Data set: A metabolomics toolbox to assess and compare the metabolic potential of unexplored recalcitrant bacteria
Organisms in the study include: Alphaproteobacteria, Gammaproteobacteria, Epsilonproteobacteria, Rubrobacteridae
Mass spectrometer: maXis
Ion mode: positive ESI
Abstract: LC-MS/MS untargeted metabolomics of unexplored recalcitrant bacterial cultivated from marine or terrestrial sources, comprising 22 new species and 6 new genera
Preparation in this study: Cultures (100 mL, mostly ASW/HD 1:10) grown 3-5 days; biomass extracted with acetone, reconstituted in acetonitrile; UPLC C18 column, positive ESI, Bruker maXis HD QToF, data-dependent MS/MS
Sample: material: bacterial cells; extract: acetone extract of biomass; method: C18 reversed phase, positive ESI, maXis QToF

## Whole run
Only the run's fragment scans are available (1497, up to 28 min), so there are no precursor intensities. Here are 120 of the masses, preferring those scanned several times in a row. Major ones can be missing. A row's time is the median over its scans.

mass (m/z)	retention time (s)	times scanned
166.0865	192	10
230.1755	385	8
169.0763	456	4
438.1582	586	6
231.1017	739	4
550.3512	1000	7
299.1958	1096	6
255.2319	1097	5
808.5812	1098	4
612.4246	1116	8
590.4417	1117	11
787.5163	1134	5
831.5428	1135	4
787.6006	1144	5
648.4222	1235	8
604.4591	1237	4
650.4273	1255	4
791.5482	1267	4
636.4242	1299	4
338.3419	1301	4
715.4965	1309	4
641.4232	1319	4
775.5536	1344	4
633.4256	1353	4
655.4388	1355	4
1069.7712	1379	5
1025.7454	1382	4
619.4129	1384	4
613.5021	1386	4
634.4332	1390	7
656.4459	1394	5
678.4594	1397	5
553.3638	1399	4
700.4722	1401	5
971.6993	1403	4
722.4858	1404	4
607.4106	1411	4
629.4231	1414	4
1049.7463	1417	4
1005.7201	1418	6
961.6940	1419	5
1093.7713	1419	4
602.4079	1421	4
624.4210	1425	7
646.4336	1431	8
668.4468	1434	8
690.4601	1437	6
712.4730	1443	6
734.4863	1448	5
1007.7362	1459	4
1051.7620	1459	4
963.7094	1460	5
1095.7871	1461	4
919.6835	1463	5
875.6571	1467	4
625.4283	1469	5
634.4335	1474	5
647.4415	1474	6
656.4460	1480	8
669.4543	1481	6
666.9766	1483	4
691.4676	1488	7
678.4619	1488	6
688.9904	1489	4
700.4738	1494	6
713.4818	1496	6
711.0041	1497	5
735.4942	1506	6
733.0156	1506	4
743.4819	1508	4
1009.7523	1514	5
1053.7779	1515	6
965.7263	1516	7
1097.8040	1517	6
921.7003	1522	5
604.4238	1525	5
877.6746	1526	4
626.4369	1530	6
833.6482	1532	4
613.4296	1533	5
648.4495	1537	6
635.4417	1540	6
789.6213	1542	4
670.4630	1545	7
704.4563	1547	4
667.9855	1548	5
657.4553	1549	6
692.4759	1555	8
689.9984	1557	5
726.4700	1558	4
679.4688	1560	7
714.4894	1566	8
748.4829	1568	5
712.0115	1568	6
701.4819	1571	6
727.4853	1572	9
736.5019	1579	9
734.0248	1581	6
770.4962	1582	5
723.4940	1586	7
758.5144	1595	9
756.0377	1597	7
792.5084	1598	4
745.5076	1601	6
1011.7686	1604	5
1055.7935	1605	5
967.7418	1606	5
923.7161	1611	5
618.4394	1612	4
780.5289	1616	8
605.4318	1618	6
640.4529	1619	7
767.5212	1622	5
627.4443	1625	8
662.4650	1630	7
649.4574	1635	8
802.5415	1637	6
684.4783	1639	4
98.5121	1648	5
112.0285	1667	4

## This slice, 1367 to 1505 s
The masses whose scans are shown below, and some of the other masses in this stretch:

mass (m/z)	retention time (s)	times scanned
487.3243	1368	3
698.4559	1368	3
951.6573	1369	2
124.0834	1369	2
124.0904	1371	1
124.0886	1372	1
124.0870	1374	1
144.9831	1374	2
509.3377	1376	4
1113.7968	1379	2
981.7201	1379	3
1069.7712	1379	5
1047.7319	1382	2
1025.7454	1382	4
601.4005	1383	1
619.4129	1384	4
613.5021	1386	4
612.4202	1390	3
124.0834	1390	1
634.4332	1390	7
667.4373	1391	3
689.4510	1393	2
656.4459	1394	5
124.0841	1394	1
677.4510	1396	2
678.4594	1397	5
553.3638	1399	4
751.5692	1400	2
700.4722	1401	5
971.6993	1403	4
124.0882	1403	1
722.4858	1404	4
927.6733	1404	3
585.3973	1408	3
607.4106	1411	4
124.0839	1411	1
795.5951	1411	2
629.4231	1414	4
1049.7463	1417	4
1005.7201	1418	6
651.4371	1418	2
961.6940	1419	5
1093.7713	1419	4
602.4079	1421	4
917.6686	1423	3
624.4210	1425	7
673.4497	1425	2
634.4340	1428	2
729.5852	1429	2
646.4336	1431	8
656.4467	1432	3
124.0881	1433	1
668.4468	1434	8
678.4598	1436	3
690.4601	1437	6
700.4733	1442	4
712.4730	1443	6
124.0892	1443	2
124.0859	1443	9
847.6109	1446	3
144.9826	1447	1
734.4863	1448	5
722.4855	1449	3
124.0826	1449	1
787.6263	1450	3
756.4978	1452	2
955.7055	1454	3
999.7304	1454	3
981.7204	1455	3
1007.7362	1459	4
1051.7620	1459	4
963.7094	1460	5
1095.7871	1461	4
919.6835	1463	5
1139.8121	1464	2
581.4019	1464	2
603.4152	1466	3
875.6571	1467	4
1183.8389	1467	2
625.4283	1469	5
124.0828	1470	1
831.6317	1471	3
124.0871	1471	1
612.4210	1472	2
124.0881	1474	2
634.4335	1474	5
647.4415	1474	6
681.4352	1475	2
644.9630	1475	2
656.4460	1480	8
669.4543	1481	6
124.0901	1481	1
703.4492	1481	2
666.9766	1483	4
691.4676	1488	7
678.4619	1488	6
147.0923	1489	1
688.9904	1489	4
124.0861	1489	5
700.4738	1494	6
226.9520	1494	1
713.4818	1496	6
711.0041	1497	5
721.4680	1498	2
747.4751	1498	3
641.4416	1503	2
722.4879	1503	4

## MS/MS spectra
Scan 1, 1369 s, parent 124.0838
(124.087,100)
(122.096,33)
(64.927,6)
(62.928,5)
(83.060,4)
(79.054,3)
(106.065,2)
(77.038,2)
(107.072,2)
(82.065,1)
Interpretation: Unknown.

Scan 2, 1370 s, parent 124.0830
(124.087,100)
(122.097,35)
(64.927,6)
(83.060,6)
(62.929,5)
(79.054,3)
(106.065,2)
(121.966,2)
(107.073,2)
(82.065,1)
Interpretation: Unknown.

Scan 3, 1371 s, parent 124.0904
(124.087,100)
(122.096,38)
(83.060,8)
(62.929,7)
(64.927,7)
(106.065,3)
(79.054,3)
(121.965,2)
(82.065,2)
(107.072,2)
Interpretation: No annotation.

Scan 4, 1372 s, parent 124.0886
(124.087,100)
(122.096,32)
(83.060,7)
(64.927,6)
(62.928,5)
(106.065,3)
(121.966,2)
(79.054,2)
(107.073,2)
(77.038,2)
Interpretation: Fragments with one fitting formula: 83.060 C4H7N2+, 79.054 C6H7+.

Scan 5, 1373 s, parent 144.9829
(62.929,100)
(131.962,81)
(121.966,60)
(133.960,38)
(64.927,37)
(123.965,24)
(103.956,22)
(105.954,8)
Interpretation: Likely inorganic or metal-containing ion. (p = 0.80)

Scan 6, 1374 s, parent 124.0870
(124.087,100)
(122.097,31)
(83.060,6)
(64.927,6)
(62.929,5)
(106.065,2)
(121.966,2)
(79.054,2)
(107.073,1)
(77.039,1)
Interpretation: Best ion formula, uncertain: C6H10N3+. This spectrum alone may not be enough to confirm it.

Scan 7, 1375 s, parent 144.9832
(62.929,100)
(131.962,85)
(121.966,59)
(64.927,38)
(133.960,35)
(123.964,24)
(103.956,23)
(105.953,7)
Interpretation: Likely inorganic or metal-containing ion. (p = 0.80)

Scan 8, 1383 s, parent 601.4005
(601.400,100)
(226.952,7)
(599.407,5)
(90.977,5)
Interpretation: Best ion formula, uncertain: C41H54NaO2+. This ion alone may not settle the call.

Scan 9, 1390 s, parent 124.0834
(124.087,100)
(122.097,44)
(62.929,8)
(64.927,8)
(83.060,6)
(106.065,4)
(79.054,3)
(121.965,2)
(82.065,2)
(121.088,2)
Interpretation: Not annotated.

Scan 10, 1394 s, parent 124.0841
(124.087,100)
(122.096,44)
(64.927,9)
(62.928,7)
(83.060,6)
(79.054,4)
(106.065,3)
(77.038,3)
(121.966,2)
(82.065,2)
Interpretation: Unassigned.

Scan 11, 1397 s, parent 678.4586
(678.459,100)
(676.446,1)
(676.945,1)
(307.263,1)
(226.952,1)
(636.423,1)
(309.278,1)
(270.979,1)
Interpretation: Best ion formula, uncertain: C39H60N5O5+. A better scan would help confirm this.

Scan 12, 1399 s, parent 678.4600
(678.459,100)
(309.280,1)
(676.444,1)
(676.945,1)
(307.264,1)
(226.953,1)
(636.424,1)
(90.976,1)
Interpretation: Best ion formula, uncertain: C39H60N5O5+. A better scan would help confirm this.

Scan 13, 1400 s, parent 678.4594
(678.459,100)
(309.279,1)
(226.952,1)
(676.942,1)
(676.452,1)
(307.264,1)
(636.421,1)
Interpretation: Best ion formula, uncertain: C39H60N5O5+. A better scan would help confirm this.

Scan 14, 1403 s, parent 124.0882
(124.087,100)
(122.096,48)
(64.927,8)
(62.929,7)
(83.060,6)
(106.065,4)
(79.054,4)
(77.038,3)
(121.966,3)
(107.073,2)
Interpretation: Best ion formula, uncertain: C6H10N3+.

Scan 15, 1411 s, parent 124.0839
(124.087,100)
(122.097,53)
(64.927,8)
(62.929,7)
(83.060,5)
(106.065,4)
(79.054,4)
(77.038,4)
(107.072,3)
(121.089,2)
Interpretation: Not annotated.

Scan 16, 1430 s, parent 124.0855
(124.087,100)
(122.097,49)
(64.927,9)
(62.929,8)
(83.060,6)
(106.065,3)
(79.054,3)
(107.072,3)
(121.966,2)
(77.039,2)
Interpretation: Fragments with one fitting formula: 83.060 C4H7N2+.

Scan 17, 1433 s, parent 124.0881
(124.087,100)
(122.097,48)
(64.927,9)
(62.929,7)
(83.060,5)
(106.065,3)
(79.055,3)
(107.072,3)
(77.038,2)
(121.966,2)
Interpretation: Best ion formula, uncertain: C6H10N3+.

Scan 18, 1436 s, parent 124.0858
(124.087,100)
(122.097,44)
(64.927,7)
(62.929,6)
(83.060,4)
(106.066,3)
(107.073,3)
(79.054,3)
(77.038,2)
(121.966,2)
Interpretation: No annotation.

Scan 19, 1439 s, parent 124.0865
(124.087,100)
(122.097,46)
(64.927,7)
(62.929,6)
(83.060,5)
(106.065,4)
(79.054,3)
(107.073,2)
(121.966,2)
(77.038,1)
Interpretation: Best ion formula, uncertain: C6H10N3+.

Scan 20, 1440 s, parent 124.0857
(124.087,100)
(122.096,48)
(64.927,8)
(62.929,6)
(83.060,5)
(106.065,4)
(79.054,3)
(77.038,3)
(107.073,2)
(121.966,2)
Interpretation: Fragments with one fitting formula: 77.038 C6H5+.

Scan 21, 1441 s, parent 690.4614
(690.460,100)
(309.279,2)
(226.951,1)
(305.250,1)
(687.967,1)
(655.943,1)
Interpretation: Candidate ion formulas, none certain: C36H68NO9S+ 0.12.

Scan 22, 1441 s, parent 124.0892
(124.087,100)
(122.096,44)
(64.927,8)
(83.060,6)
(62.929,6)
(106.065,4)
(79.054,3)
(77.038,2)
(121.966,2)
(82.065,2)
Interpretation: Not annotated.

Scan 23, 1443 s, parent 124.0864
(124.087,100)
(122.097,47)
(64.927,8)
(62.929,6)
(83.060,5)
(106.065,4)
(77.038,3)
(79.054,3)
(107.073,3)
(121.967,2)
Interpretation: Fragments with one fitting formula: 83.060 C4H7N2+, 79.054 C6H7+.

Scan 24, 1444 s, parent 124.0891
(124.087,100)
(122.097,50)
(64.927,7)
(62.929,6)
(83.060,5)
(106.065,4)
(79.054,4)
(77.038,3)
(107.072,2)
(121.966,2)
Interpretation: Fragments with one fitting formula: 79.054 C6H7+.

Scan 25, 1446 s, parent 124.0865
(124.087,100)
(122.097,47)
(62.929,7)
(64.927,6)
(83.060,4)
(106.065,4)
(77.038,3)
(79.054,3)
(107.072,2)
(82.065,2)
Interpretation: Best ion formula, uncertain: C6H10N3+. This spectrum alone may not be enough to confirm it.

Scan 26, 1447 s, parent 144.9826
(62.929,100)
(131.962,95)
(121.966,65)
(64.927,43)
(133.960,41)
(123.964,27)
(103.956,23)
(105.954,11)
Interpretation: Likely inorganic or metal-containing ion. (p = 0.80)

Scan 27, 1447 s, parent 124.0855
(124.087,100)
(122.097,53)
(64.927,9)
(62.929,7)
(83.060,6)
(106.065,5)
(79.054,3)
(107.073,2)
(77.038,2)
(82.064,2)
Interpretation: Fragments with one fitting formula: 83.060 C4H7N2+, 79.054 C6H7+.

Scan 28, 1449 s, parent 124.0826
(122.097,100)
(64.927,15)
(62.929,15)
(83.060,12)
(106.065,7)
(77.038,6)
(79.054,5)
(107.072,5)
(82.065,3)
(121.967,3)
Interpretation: Unassigned.

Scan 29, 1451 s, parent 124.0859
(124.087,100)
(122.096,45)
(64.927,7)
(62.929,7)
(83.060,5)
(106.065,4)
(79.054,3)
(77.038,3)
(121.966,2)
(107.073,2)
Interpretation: Fragments with one fitting formula: 79.054 C6H7+.

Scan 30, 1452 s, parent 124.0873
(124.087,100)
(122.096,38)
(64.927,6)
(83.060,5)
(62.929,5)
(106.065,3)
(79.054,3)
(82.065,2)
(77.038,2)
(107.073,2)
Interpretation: Best ion formula, uncertain: C6H10N3+. This spectrum alone may not be enough to confirm it.

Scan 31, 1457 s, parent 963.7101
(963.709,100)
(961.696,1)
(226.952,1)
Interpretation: Best ion formula, uncertain: C54H100NaO12+. A better scan would help confirm this.

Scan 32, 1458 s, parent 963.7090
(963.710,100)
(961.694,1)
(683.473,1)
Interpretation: Best ion formula, uncertain: C54H100NaO12+. A better scan would help confirm this.

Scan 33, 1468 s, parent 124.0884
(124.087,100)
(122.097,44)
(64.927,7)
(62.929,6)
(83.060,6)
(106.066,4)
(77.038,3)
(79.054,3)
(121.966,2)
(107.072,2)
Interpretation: Fragments with one fitting formula: 83.060 C4H7N2+.

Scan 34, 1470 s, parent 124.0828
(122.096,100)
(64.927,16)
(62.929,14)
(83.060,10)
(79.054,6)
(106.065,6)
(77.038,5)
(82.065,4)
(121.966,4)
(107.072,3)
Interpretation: Not annotated.

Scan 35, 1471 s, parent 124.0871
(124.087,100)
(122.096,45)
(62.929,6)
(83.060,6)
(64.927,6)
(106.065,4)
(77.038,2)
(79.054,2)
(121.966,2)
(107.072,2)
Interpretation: Best ion formula, uncertain: C6H10N3+.

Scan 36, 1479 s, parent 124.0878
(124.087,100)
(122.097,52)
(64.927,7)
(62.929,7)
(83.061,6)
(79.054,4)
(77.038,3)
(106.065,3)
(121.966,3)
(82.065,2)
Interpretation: Best ion formula, uncertain: C6H10N3+.

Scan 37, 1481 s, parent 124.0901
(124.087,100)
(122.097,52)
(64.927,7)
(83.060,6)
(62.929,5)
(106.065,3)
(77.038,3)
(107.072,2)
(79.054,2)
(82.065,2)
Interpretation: No confident match or formula.

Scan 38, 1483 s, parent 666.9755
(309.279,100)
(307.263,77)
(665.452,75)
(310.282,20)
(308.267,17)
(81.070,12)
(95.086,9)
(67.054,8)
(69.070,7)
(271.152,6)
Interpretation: Fragments with one fitting formula: 95.086 C7H11+, 81.070 C6H9+, 69.070 C5H9+, 67.054 C5H7+.

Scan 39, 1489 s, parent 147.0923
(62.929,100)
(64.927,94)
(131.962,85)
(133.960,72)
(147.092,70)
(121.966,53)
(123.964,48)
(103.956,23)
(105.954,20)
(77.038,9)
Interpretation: Likely inorganic or metal-containing ion. (p = 0.80)

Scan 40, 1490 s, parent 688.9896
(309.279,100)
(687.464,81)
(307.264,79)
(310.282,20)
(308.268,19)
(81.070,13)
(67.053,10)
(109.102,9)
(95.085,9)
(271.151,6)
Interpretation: Fragments with one fitting formula: 109.102 C8H13+, 95.085 C7H11+, 81.070 C6H9+.

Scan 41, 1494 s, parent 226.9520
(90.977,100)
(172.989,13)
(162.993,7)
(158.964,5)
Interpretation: Likely salt cluster ion. A better scan would help confirm this. (p = 0.74)

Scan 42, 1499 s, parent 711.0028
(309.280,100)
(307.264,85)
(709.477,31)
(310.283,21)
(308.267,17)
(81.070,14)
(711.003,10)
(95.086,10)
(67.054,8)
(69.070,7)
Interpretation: Fragments with one fitting formula: 95.086 C7H11+, 81.070 C6H9+, 69.070 C5H9+.

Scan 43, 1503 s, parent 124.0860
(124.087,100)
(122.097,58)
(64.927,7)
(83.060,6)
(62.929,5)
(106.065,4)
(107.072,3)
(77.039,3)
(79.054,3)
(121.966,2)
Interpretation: Fragments with one fitting formula: 83.060 C4H7N2+.

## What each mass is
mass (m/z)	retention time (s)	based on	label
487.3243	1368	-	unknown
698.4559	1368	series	likely an ethoxylated polymer, one of a series 44.026 Da apart in neutral mass
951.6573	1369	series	likely an ethoxylated polymer, one of a series 44.026 Da apart in neutral mass
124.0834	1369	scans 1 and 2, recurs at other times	unknown (perhaps background, or a peak's tail)
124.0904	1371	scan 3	unknown
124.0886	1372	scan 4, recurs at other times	unknown (perhaps background, or a peak's tail)
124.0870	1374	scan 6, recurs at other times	tentatively C6H10N3+ (perhaps background, or a peak's tail)
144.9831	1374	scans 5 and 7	probably an inorganic or metal-containing ion
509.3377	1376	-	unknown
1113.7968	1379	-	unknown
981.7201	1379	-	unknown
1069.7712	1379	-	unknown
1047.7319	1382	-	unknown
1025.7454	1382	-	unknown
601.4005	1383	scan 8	tentatively C41H54NaO2+
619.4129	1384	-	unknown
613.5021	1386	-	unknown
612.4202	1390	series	likely an ethoxylated polymer, one of a series 44.026 Da apart in neutral mass
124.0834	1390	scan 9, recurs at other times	unknown (perhaps background, or a peak's tail)
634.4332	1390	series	likely an ethoxylated polymer, one of a series 44.026 Da apart in neutral mass
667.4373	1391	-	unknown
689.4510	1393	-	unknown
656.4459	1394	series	likely an ethoxylated polymer, one of a series 44.026 Da apart in neutral mass
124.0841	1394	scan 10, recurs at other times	unknown (perhaps background, or a peak's tail)
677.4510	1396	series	likely an ethoxylated polymer, one of a series 44.026 Da apart in neutral mass
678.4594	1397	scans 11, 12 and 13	tentatively C39H60N5O5+
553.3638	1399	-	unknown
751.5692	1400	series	likely an ethoxylated polymer, one of a series 44.026 Da apart in neutral mass
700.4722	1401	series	likely an ethoxylated polymer, one of a series 44.026 Da apart in neutral mass
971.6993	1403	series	likely an ethoxylated polymer, one of a series 44.026 Da apart in neutral mass
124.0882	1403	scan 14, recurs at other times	tentatively C6H10N3+ (perhaps background, or a peak's tail)
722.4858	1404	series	likely an ethoxylated polymer, one of a series 44.026 Da apart in neutral mass
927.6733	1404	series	likely an ethoxylated polymer, one of a series 44.026 Da apart in neutral mass
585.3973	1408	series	likely an ethoxylated polymer, one of a series 44.026 Da apart in neutral mass
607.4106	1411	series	likely an ethoxylated polymer, one of a series 44.026 Da apart in neutral mass
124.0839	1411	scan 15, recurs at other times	unknown (perhaps background, or a peak's tail)
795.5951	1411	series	likely an ethoxylated polymer, one of a series 44.026 Da apart in neutral mass
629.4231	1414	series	likely an ethoxylated polymer, one of a series 44.026 Da apart in neutral mass
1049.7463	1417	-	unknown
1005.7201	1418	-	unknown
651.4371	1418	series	likely an ethoxylated polymer, one of a series 44.026 Da apart in neutral mass
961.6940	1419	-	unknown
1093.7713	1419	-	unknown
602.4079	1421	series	likely an ethoxylated polymer, one of a series 44.026 Da apart in neutral mass
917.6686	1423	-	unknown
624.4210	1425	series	likely an ethoxylated polymer, one of a series 44.026 Da apart in neutral mass
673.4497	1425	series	likely an ethoxylated polymer, one of a series 44.026 Da apart in neutral mass
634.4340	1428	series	likely an ethoxylated polymer, one of a series 44.026 Da apart in neutral mass
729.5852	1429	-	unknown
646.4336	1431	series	likely an ethoxylated polymer, one of a series 44.026 Da apart in neutral mass
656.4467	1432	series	likely an ethoxylated polymer, one of a series 44.026 Da apart in neutral mass
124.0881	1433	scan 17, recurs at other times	tentatively C6H10N3+ (perhaps background, or a peak's tail)
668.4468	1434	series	likely an ethoxylated polymer, one of a series 44.026 Da apart in neutral mass
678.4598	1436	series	likely an ethoxylated polymer, one of a series 44.026 Da apart in neutral mass
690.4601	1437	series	likely an ethoxylated polymer, one of a series 44.026 Da apart in neutral mass
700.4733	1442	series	likely an ethoxylated polymer, one of a series 44.026 Da apart in neutral mass
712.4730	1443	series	likely an ethoxylated polymer, one of a series 44.026 Da apart in neutral mass
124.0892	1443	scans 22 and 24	unknown
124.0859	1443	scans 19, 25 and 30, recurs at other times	tentatively C6H10N3+ (perhaps background, or a peak's tail)
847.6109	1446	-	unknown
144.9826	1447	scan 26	probably an inorganic or metal-containing ion
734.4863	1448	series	likely an ethoxylated polymer, one of a series 44.026 Da apart in neutral mass
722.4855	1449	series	likely an ethoxylated polymer, one of a series 44.026 Da apart in neutral mass
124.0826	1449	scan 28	unknown
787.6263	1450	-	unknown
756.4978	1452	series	likely an ethoxylated polymer, one of a series 44.026 Da apart in neutral mass
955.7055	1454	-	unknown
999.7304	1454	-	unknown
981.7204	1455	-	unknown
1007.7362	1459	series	likely an ethoxylated polymer, one of a series 44.026 Da apart in neutral mass
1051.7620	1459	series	likely an ethoxylated polymer, one of a series 44.026 Da apart in neutral mass
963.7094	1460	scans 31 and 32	tentatively C54H100NaO12+, in a PEG-type series, so probably a contaminant
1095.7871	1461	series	likely an ethoxylated polymer, one of a series 44.026 Da apart in neutral mass
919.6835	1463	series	likely an ethoxylated polymer, one of a series 44.026 Da apart in neutral mass
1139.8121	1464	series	likely an ethoxylated polymer, one of a series 44.026 Da apart in neutral mass
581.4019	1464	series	likely an ethoxylated polymer, one of a series 44.026 Da apart in neutral mass
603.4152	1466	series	likely an ethoxylated polymer, one of a series 44.026 Da apart in neutral mass
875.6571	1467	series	likely an ethoxylated polymer, one of a series 44.026 Da apart in neutral mass
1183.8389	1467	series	likely an ethoxylated polymer, one of a series 44.026 Da apart in neutral mass
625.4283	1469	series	likely an ethoxylated polymer, one of a series 44.026 Da apart in neutral mass
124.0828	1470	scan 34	unknown
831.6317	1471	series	likely an ethoxylated polymer, one of a series 44.026 Da apart in neutral mass
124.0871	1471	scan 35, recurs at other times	tentatively C6H10N3+ (perhaps background, or a peak's tail)
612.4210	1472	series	likely an ethoxylated polymer, one of a series 44.026 Da apart in neutral mass
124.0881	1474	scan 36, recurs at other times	tentatively C6H10N3+ (perhaps background, or a peak's tail)
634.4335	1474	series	likely an ethoxylated polymer, one of a series 44.026 Da apart in neutral mass
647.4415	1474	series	likely an ethoxylated polymer, one of a series 44.026 Da apart in neutral mass
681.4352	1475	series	likely an ethoxylated polymer, one of a series 44.026 Da apart in neutral mass
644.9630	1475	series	likely an ethoxylated polymer, one of a series 44.026 Da apart in neutral mass
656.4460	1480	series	likely an ethoxylated polymer, one of a series 44.026 Da apart in neutral mass
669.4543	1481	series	likely an ethoxylated polymer, one of a series 44.026 Da apart in neutral mass
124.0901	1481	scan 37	unknown
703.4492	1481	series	likely an ethoxylated polymer, one of a series 44.026 Da apart in neutral mass
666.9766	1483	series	likely an ethoxylated polymer, one of a series 44.026 Da apart in neutral mass
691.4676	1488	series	likely an ethoxylated polymer, one of a series 44.026 Da apart in neutral mass
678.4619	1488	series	likely an ethoxylated polymer, one of a series 44.026 Da apart in neutral mass
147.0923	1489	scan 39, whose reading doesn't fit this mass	unknown
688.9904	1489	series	likely an ethoxylated polymer, one of a series 44.026 Da apart in neutral mass
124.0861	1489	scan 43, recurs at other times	unknown (perhaps background, or a peak's tail)
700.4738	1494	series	likely an ethoxylated polymer, one of a series 44.026 Da apart in neutral mass
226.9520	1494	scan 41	probably a salt cluster ion
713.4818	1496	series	likely an ethoxylated polymer, one of a series 44.026 Da apart in neutral mass
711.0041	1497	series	likely an ethoxylated polymer, one of a series 44.026 Da apart in neutral mass
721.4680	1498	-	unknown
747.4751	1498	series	likely an ethoxylated polymer, one of a series 44.026 Da apart in neutral mass
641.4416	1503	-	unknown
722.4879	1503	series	likely an ethoxylated polymer, one of a series 44.026 Da apart in neutral mass